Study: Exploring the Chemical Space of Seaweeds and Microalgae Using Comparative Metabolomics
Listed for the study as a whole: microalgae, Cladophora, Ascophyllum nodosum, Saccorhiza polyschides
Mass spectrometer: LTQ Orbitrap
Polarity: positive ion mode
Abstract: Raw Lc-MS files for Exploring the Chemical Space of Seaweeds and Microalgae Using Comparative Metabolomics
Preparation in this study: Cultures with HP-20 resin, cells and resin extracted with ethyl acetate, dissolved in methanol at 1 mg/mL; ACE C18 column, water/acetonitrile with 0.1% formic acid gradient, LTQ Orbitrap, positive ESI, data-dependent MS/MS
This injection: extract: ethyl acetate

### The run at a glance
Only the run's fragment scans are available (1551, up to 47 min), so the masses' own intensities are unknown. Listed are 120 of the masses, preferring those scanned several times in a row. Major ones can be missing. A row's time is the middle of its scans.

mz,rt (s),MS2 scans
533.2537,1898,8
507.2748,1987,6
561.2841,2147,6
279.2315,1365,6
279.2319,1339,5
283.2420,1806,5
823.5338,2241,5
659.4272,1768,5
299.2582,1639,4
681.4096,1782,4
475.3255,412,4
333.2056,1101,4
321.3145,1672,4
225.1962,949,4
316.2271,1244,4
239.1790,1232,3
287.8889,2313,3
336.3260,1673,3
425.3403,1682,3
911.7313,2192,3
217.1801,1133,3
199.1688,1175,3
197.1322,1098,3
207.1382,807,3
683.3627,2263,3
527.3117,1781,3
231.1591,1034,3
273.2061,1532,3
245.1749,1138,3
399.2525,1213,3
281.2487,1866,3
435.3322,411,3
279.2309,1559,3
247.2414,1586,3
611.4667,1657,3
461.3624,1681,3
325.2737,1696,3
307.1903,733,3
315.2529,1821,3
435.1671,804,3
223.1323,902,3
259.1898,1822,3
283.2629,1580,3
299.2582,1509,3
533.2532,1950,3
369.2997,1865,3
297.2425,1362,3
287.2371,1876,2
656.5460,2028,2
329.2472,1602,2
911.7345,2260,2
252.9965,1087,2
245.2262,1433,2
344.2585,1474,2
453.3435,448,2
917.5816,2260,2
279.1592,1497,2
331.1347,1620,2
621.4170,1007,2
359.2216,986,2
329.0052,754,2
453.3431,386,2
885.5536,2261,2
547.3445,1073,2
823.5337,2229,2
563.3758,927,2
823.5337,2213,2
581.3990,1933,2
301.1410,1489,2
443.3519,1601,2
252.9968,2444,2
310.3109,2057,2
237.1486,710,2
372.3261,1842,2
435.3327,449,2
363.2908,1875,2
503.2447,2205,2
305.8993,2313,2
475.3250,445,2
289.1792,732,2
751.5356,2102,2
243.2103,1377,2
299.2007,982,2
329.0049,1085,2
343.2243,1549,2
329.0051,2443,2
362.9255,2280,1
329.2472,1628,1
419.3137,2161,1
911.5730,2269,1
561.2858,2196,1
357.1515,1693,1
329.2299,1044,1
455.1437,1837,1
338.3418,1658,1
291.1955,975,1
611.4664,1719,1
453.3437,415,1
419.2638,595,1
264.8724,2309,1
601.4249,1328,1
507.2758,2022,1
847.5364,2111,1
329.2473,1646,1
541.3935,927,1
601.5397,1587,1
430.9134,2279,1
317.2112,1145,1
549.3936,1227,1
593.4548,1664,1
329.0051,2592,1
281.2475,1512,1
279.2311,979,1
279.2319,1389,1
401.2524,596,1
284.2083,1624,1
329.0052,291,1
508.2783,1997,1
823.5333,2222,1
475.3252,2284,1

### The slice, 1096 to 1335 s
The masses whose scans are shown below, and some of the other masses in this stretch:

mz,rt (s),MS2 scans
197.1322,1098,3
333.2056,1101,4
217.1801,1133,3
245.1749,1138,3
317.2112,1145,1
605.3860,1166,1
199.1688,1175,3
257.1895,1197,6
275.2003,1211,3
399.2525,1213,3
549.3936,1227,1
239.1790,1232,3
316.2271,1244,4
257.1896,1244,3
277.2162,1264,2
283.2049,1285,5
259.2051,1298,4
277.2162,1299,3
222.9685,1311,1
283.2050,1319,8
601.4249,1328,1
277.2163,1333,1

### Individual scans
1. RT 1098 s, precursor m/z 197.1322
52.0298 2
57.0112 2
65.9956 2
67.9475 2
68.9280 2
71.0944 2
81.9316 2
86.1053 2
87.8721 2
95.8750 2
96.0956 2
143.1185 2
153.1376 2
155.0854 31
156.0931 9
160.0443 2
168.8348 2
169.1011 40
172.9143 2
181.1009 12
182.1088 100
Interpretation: Ion formula C15H17+; adduct and structure open.
Fragment ions:
- 155.0854: C12H11+ (C3H6 lost)
- 169.1011: C13H13+ (C2H4 lost)
- 181.1009: C14H13+ (CH4 lost)
- 182.1088: C14H14+•

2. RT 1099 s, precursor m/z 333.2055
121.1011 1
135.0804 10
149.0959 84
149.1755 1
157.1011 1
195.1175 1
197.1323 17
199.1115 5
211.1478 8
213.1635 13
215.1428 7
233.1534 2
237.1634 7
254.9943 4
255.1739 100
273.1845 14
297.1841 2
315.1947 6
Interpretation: Ion formula C20H29O4+; adduct and structure open.
Fragment ions:
- 135.0804: C9H11O+
- 149.0959: C10H13O+
- 197.1323: C15H17+
- 199.1115: C14H15O+
- 211.1478: C16H19+
- 213.1635: C16H21+
- 215.1428: C15H19O+
- 237.1634: C18H21+
- 255.1739: C18H23O+ (C2H6O3 lost)
- 273.1845: C18H25O2+ (C2H4O2 lost)
- 315.1947: C20H27O3+ (H2O lost)

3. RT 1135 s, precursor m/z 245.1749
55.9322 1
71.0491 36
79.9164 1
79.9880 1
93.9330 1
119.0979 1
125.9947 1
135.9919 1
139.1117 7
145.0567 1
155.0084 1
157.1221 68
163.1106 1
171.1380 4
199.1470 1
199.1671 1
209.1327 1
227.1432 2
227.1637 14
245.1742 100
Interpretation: Ion C13H25O4+, likely [M+H]+ of C13H24O4; structure open.
Fragment ions:
- 71.0491: C4H7O+
- 139.1117: C9H15O+
- 157.1221: C9H17O2+ (C4H8O2 lost)
- 171.1380: C10H19O2+ (C3H6O2 lost)
- 227.1637: C13H23O3+ (H2O lost)
- 245.1742: C13H25O4+ (precursor)

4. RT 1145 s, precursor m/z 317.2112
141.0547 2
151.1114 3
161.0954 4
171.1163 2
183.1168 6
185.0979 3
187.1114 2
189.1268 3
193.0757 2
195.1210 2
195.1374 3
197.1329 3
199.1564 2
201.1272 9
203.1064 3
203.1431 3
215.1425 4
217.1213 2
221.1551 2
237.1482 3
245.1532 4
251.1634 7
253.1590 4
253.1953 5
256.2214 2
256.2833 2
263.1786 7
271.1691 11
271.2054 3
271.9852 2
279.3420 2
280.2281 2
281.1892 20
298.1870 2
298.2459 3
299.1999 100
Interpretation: Ion formula C20H29O3+; adduct and structure open.
Fragment ions:
- 183.1168: C14H15+
- 201.1272: C14H17O+
- 251.1634: C15H23O3+ (C5H6 lost)
- 253.1590: C18H21O+
- 253.1953: C19H25+ (CH2O2 + H2O lost)
- 263.1786: C20H23+ (3 H2O lost)
- 271.1691: C18H23O2+ (C2H6O lost)
- 281.1892: C20H25O+ (2 H2O lost)
- 299.1999: C20H27O2+ (H2O lost)

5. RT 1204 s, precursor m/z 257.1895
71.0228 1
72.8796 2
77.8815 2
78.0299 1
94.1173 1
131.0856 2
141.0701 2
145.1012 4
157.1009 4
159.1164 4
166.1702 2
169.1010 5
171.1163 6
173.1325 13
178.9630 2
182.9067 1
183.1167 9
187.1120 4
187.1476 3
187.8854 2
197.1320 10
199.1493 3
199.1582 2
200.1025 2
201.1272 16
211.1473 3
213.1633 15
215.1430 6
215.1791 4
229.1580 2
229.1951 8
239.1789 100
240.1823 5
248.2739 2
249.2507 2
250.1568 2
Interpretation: Ion formula probably C18H25O+.
Fragment ions:
- 157.1009: C12H13+
- 159.1164: C12H15+ (C6H10O lost)
- 169.1010: C13H13+ (C5H12O lost)
- 171.1163: C13H15+ (C5H10O lost)
- 173.1325: C13H17+ (C5H8O lost)
- 183.1167: C14H15+ (C4H10O lost)
- 197.1320: C15H17+ (C3H8O lost)
- 201.1272: C14H17O+ (C4H8 lost)
- 213.1633: C16H21+ (C2H4O lost)
- 215.1430: C15H19O+ (C3H6 lost)
- 229.1951: C17H25+ (CO lost)
- 239.1789: C18H23+ (H2O lost)

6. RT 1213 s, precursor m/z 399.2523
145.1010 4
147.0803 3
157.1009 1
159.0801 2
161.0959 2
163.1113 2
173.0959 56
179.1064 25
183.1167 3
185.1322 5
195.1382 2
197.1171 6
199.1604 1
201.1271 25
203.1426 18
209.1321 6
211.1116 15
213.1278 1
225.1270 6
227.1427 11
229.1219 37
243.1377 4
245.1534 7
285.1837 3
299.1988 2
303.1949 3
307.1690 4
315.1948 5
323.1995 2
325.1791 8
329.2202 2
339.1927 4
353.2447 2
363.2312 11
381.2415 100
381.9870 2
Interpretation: Ion formula C25H35O4+; adduct and structure open. Class: Prenol lipids.
Fragment ions:
- 173.0959: C12H13O+
- 179.1064: C11H15O2+
- 185.1322: C14H17+
- 197.1171: C11H17O3+
- 201.1271: C14H17O+
- 203.1426: C14H19O+
- 209.1321: C16H17+
- 211.1116: C15H15O+
- 225.1270: C16H17O+
- 227.1427: C16H19O+
- 229.1219: C15H17O2+
- 245.1534: C16H21O2+
- 315.1948: C20H27O3+ (C5H8O lost)
- 325.1791: C21H25O3+ (C4H10O lost)
- 363.2312: C25H31O2+ (2 H2O lost)
- 381.2415: C25H33O3+ (H2O lost)

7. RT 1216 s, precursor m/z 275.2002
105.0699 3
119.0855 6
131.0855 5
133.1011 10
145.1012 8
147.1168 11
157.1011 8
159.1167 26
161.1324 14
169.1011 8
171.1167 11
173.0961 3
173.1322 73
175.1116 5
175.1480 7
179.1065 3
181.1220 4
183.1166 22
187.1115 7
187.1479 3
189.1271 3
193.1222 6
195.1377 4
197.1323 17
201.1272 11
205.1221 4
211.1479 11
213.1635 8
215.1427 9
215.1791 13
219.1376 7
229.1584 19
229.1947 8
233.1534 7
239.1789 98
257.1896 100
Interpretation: Ion formula C18H27O2+; adduct and structure open.
Fragment ions:
- 119.0855: C9H11+
- 131.0855: C10H11+
- 133.1011: C10H13+
- 145.1012: C11H13+
- 147.1168: C11H15+
- 157.1011: C12H13+
- 159.1167: C12H15+
- 161.1324: C12H17+
- 171.1167: C13H15+
- 173.1322: C13H17+
- 175.1116: C12H15O+
- 175.1480: C13H19+
- 187.1115: C13H15O+ (C5H12O lost)
- 193.1222: C12H17O2+ (C6H10 lost)
- 197.1323: C15H17+
- 201.1272: C14H17O+ (C4H10O lost)
- 205.1221: C13H17O2+ (C5H10 lost)
- 211.1479: C16H19+
- 213.1635: C16H21+ (C2H6O2 lost)
- 215.1427: C15H19O+ (C3H8O lost)
- 215.1791: C16H23+ (C2H4O2 lost)
- 219.1376: C14H19O2+ (C4H8 lost)
- 229.1584: C16H21O+ (C2H6O lost)
- 229.1947: C17H25+ (CH2O2 lost)
- 233.1534: C15H21O2+ (C3H6 lost)
- 239.1789: C18H23+ (2 H2O lost)
- 257.1896: C18H25O+ (H2O lost)

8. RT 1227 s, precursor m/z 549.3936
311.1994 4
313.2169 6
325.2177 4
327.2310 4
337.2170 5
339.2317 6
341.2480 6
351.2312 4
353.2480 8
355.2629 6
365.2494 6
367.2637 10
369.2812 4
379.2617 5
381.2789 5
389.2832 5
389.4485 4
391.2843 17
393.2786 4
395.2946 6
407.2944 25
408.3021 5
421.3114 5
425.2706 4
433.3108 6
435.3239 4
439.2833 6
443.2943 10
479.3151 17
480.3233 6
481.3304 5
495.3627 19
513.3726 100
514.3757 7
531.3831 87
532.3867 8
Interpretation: Ion formula probably C36H53O4+.
Fragment ions:
- 313.2169: C21H29O2+
- 327.2310: C22H31O2+
- 337.2170: C23H29O2+
- 339.2317: C23H31O2+
- 341.2480: C23H33O2+
- 351.2312: C24H31O2+
- 353.2480: C24H33O2+
- 355.2629: C24H35O2+
- 367.2637: C25H35O2+
- 381.2789: C26H37O2+
- 389.2832: C28H37O+
- 391.2843: C24H39O4+
- 393.2786: C27H37O2+
- 395.2946: C27H39O2+
- 407.2944: C28H39O2+
- 433.3108: C30H41O2+
- 439.2833: C28H39O4+
- 479.3151: C31H43O4+ (C5H10 lost)
- 481.3304: C31H45O4+ (C5H8 lost)
- 495.3627: C36H47O+ (3 H2O lost)
- 513.3726: C36H49O2+ (2 H2O lost)
- 531.3831: C36H51O3+ (H2O lost)

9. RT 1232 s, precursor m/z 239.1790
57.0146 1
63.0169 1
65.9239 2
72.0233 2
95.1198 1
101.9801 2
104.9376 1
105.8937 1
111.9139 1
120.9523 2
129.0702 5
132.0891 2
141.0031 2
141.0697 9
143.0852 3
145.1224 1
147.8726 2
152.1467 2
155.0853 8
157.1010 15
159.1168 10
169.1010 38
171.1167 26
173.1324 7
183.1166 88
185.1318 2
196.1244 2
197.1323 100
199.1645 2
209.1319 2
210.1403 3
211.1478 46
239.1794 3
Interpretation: Ion formula C18H23+; adduct and structure open.
Fragment ions:
- 129.0702: C10H9+
- 141.0697: C11H9+ (C7H14 lost)
- 155.0853: C12H11+ (C6H12 lost)
- 157.1010: C12H13+ (C6H10 lost)
- 159.1168: C12H15+ (C6H8 lost)
- 169.1010: C13H13+ (C5H10 lost)
- 171.1167: C13H15+ (C5H8 lost)
- 173.1324: C13H17+ (C5H6 lost)
- 183.1166: C14H15+ (C4H8 lost)
- 197.1323: C15H17+ (C3H6 lost)
- 211.1478: C16H19+ (C2H4 lost)
- 239.1794: C18H23+ (precursor)

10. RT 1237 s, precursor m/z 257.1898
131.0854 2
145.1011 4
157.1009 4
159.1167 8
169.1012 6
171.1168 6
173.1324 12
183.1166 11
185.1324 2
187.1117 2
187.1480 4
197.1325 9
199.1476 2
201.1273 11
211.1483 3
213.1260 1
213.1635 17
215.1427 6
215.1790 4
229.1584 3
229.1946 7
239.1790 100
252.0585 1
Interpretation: Ion formula probably C18H25O+.
Fragment ions:
- 157.1009: C12H13+
- 159.1167: C12H15+ (C6H10O lost)
- 169.1012: C13H13+ (C5H12O lost)
- 171.1168: C13H15+ (C5H10O lost)
- 173.1324: C13H17+ (C5H8O lost)
- 183.1166: C14H15+ (C4H10O lost)
- 197.1325: C15H17+ (C3H8O lost)
- 201.1273: C14H17O+ (C4H8 lost)
- 213.1635: C16H21+ (C2H4O lost)
- 215.1427: C15H19O+ (C3H6 lost)
- 229.1946: C17H25+ (CO lost)
- 239.1790: C18H23+ (H2O lost)

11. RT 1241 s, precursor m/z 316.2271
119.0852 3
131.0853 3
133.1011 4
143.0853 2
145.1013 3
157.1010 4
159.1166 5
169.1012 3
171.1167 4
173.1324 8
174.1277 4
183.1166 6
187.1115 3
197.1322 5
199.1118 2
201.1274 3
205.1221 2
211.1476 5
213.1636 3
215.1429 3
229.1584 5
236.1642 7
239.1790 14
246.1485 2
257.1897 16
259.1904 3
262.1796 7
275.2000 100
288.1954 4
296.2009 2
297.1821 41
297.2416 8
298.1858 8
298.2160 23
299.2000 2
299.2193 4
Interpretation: Ion formula C20H30NO2+; adduct and structure open.
Fragment ions:
- 159.1166: C12H15+
- 171.1167: C13H15+
- 173.1324: C13H17+
- 174.1277: C12H16N+
- 183.1166: C14H15+
- 197.1322: C15H17+
- 211.1476: C16H19+
- 229.1584: C16H21O+ (C4H9NO lost)
- 236.1642: C14H22NO2+ (C6H8 lost)
- 239.1790: C18H23+ (C2H7NO2 lost)
- 257.1897: C18H25O+ (C2H5NO lost)
- 262.1796: C16H24NO2+ (C4H6 lost)
- 275.2000: C18H27O2+ (C2H3N lost)
- 298.2160: C20H28NO+ (H2O lost)

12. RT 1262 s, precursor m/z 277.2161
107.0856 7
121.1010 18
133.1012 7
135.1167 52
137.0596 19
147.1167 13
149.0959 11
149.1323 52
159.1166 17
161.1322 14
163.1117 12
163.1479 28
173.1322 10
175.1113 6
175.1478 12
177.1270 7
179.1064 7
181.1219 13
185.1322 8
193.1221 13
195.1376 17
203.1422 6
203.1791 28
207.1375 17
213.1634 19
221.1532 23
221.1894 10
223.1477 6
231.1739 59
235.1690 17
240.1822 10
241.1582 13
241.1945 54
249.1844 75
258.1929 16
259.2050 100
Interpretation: Ion C18H29O2+, likely [M+H]+ of C18H28O2; structure open. Class: Fatty Acyls.
Fragment ions:
- 107.0856: C8H11+
- 121.1010: C9H13+
- 133.1012: C10H13+
- 135.1167: C10H15+
- 137.0596: C8H9O2+
- 147.1167: C11H15+
- 149.0959: C10H13O+
- 149.1323: C11H17+
- 159.1166: C12H15+
- 161.1322: C12H17+
- 163.1117: C11H15O+
- 163.1479: C12H19+
- 173.1322: C13H17+
- 175.1113: C12H15O+
- 175.1478: C13H19+
- 177.1270: C12H17O+
- 179.1064: C11H15O2+ (C7H14 lost)
- 181.1219: C11H17O2+ (C7H12 lost)
- 193.1221: C12H17O2+ (C6H12 lost)
- 195.1376: C12H19O2+ (C6H10 lost)
- 203.1422: C14H19O+ (C4H10O lost)
- 203.1791: C15H23+ (C3H6O2 lost)
- 207.1375: C13H19O2+ (C5H10 lost)
- 213.1634: C16H21+
- 221.1532: C14H21O2+ (C4H8 lost)
- 221.1894: C15H25O+ (C3H4O lost)
- 231.1739: C16H23O+ (C2H6O lost)
- 235.1690: C15H23O2+ (C3H6 lost)
- 241.1945: C18H25+ (2 H2O lost)
- 249.1844: C16H25O2+ (C2H4 lost)
- 259.2050: C18H27O+ (H2O lost)

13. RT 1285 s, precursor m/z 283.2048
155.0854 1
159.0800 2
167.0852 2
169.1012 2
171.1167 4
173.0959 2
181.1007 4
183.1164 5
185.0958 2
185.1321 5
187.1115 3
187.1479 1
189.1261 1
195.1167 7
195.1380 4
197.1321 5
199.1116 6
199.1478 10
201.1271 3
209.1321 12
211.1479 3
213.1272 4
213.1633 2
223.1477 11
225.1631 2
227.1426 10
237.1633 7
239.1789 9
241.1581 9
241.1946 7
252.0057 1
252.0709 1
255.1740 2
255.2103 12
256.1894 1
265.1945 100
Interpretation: Ion formula probably C20H27O+.
Fragment ions:
- 181.1007: C14H13+
- 183.1164: C14H15+
- 185.1321: C14H17+ (C6H10O lost)
- 195.1167: C15H15+ (C5H12O lost)
- 197.1321: C15H17+ (C5H10O lost)
- 199.1116: C14H15O+ (C6H12 lost)
- 199.1478: C15H19+ (C5H8O lost)
- 209.1321: C16H17+ (C4H10O lost)
- 213.1272: C15H17O+ (C5H10 lost)
- 223.1477: C17H19+ (C3H8O lost)
- 227.1426: C16H19O+ (C4H8 lost)
- 237.1633: C18H21+ (C2H6O lost)
- 239.1789: C18H23+ (C2H4O lost)
- 241.1581: C17H21O+ (C3H6 lost)
- 241.1946: C18H25+ (C2H2O lost)
- 255.2103: C19H27+ (CO lost)
- 265.1945: C20H25+ (H2O lost)

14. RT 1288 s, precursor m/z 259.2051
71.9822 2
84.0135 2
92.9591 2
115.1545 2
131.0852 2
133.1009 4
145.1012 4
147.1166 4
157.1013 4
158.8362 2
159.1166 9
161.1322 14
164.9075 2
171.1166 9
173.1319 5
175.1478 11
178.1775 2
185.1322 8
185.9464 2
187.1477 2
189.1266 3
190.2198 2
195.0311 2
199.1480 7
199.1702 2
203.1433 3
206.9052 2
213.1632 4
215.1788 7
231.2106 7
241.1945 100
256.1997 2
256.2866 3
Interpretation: Ion formula C18H27O+; adduct and structure open.
Fragment ions:
- 145.1012: C11H13+
- 147.1166: C11H15+
- 159.1166: C12H15+
- 161.1322: C12H17+ (C6H10O lost)
- 171.1166: C13H15+ (C5H12O lost)
- 173.1319: C13H17+ (C5H10O lost)
- 175.1478: C13H19+ (C5H8O lost)
- 185.1322: C14H17+ (C4H10O lost)
- 199.1480: C15H19+ (C3H8O lost)
- 215.1788: C16H23+ (C2H4O lost)
- 231.2106: C17H27+ (CO lost)
- 241.1945: C18H25+ (H2O lost)

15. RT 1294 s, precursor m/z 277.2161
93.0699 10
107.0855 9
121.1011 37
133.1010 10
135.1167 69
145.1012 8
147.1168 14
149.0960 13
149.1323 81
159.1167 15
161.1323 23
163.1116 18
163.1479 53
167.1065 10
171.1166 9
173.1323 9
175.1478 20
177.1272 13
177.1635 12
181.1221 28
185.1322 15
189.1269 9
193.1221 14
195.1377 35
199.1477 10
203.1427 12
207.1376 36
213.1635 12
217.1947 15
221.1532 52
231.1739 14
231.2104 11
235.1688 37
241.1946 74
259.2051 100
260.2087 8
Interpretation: Ion formula C18H29O2+; adduct and structure open.
Fragment ions:
- 93.0699: C7H9+
- 107.0855: C8H11+
- 121.1011: C9H13+
- 133.1010: C10H13+
- 135.1167: C10H15+
- 145.1012: C11H13+
- 147.1168: C11H15+
- 149.0960: C10H13O+
- 149.1323: C11H17+
- 159.1167: C12H15+
- 161.1323: C12H17+
- 163.1116: C11H15O+
- 163.1479: C12H19+
- 167.1065: C10H15O2+
- 173.1323: C13H17+
- 175.1478: C13H19+
- 177.1272: C12H17O+
- 177.1635: C13H21+
- 181.1221: C11H17O2+ (C7H12 lost)
- 189.1269: C13H17O+ (C5H12O lost)
- 193.1221: C12H17O2+ (C6H12 lost)
- 195.1377: C12H19O2+ (C6H10 lost)
- 199.1477: C15H19+
- 203.1427: C14H19O+ (C4H10O lost)
- 207.1376: C13H19O2+ (C5H10 lost)
- 213.1635: C16H21+
- 217.1947: C16H25+ (C2H4O2 lost)
- 221.1532: C14H21O2+ (C4H8 lost)
- 231.1739: C16H23O+ (C2H6O lost)
- 231.2104: C17H27+ (CH2O2 lost)
- 235.1688: C15H23O2+ (C3H6 lost)
- 241.1946: C18H25+ (2 H2O lost)
- 259.2051: C18H27O+ (H2O lost)

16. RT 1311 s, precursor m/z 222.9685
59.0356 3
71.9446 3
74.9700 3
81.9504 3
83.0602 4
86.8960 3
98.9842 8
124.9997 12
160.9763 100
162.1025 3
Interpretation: Ion formula probably C4H10Cl2O4P+. Class: Organic phosphoric acids and derivatives.
Candidates for C4H9Cl2O4P [M+H]+, with the chance of each:
- Bis(2-chloroethyl) phosphate, O=P(O)(OCCCl)OCCCl, p=0.49
- other, p=0.51

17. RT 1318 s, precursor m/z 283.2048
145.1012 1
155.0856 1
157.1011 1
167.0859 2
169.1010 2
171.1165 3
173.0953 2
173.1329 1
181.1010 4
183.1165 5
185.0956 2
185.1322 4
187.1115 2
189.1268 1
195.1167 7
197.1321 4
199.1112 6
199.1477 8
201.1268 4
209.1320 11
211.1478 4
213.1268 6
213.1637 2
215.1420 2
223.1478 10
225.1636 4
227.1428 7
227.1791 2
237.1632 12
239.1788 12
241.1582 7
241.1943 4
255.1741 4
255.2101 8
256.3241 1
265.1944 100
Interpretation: Ion formula probably C20H27O+.
Fragment ions:
- 183.1165: C14H15+
- 195.1167: C15H15+ (C5H12O lost)
- 199.1112: C14H15O+ (C6H12 lost)
- 199.1477: C15H19+ (C5H8O lost)
- 209.1320: C16H17+ (C4H10O lost)
- 211.1478: C16H19+ (C4H8O lost)
- 213.1268: C15H17O+ (C5H10 lost)
- 223.1478: C17H19+ (C3H8O lost)
- 225.1636: C17H21+ (C3H6O lost)
- 227.1428: C16H19O+ (C4H8 lost)
- 237.1632: C18H21+ (C2H6O lost)
- 239.1788: C18H23+ (C2H4O lost)
- 241.1582: C17H21O+ (C3H6 lost)
- 241.1943: C18H25+ (C2H2O lost)
- 255.2101: C19H27+ (CO lost)
- 265.1944: C20H25+ (H2O lost)

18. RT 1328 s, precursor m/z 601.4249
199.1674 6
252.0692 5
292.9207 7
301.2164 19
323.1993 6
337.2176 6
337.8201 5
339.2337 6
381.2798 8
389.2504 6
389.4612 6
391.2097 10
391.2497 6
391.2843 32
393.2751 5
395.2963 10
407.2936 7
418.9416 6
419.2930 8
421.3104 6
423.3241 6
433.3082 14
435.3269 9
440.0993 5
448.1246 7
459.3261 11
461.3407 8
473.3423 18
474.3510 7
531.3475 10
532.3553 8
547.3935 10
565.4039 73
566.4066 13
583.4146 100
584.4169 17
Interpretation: Ion formula probably C40H57O4+.
Fragment ions:
- 301.2164: C20H29O2+
- 381.2798: C26H37O2+
- 391.2843: C24H39O4+
- 407.2936: C28H39O2+
- 421.3104: C29H41O2+
- 435.3269: C30H43O2+
- 459.3261: C32H43O2+
- 461.3407: C32H45O2+
- 473.3423: C33H45O2+
- 531.3475: C35H47O4+ (C5H10 lost)
- 547.3935: C40H51O+ (3 H2O lost)
- 565.4039: C40H53O2+ (2 H2O lost)
- 583.4146: C40H55O3+ (H2O lost)

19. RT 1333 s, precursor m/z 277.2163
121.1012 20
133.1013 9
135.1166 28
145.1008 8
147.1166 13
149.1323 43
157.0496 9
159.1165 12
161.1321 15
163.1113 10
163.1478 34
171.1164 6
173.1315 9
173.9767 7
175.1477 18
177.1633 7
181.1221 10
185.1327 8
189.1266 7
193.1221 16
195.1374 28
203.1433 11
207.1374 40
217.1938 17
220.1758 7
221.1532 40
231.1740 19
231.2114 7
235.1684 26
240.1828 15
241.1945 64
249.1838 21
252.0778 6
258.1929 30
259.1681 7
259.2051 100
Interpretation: Ion C18H29O2+, likely [M+H]+ of C18H28O2; structure open. Class: Fatty Acyls.
Fragment ions:
- 121.1012: C9H13+
- 133.1013: C10H13+
- 135.1166: C10H15+
- 145.1008: C11H13+
- 147.1166: C11H15+
- 149.1323: C11H17+
- 159.1165: C12H15+
- 161.1321: C12H17+
- 163.1113: C11H15O+
- 163.1478: C12H19+
- 173.1315: C13H17+
- 175.1477: C13H19+
- 177.1633: C13H21+
- 181.1221: C11H17O2+ (C7H12 lost)
- 189.1266: C13H17O+ (C5H12O lost)
- 193.1221: C12H17O2+ (C6H12 lost)
- 195.1374: C12H19O2+ (C6H10 lost)
- 203.1433: C14H19O+ (C4H10O lost)
- 207.1374: C13H19O2+ (C5H10 lost)
- 221.1532: C14H21O2+ (C4H8 lost)
- 231.1740: C16H23O+ (C2H6O lost)
- 231.2114: C17H27+ (CH2O2 lost)
- 235.1684: C15H23O2+ (C3H6 lost)
- 241.1945: C18H25+ (2 H2O lost)
- 259.2051: C18H27O+ (H2O lost)

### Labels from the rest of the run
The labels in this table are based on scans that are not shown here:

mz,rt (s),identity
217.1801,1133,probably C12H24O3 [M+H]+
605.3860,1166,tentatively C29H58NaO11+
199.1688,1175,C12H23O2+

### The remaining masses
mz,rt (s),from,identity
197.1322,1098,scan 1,C15H17+
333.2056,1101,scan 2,C20H29O4+
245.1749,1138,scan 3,probably C13H24O4 [M+H]+
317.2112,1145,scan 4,C20H29O3+
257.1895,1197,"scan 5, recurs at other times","tentatively C18H25O+ (perhaps background, or a peak's tail)"
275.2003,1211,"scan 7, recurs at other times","C18H27O2+ (perhaps background, or a peak's tail)"
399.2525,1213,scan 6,C25H35O4+
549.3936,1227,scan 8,tentatively C36H53O4+
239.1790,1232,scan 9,C18H23+
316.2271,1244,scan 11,C20H30NO2+
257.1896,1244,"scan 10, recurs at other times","tentatively C18H25O+ (perhaps background, or a peak's tail)"
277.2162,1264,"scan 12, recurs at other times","probably C18H28O2 [M+H]+ (perhaps background, or a peak's tail)"
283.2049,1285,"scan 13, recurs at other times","tentatively C20H27O+ (perhaps background, or a peak's tail)"
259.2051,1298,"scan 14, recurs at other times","C18H27O+ (perhaps background, or a peak's tail)"
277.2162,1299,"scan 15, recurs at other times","C18H29O2+ (perhaps background, or a peak's tail)"
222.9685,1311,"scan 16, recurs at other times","tentatively C4H10Cl2O4P+ (perhaps background, or a peak's tail)"
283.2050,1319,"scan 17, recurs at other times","tentatively C20H27O+ (perhaps background, or a peak's tail)"
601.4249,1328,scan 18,tentatively C40H57O4+
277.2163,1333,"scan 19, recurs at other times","probably C18H28O2 [M+H]+ (perhaps background, or a peak's tail)"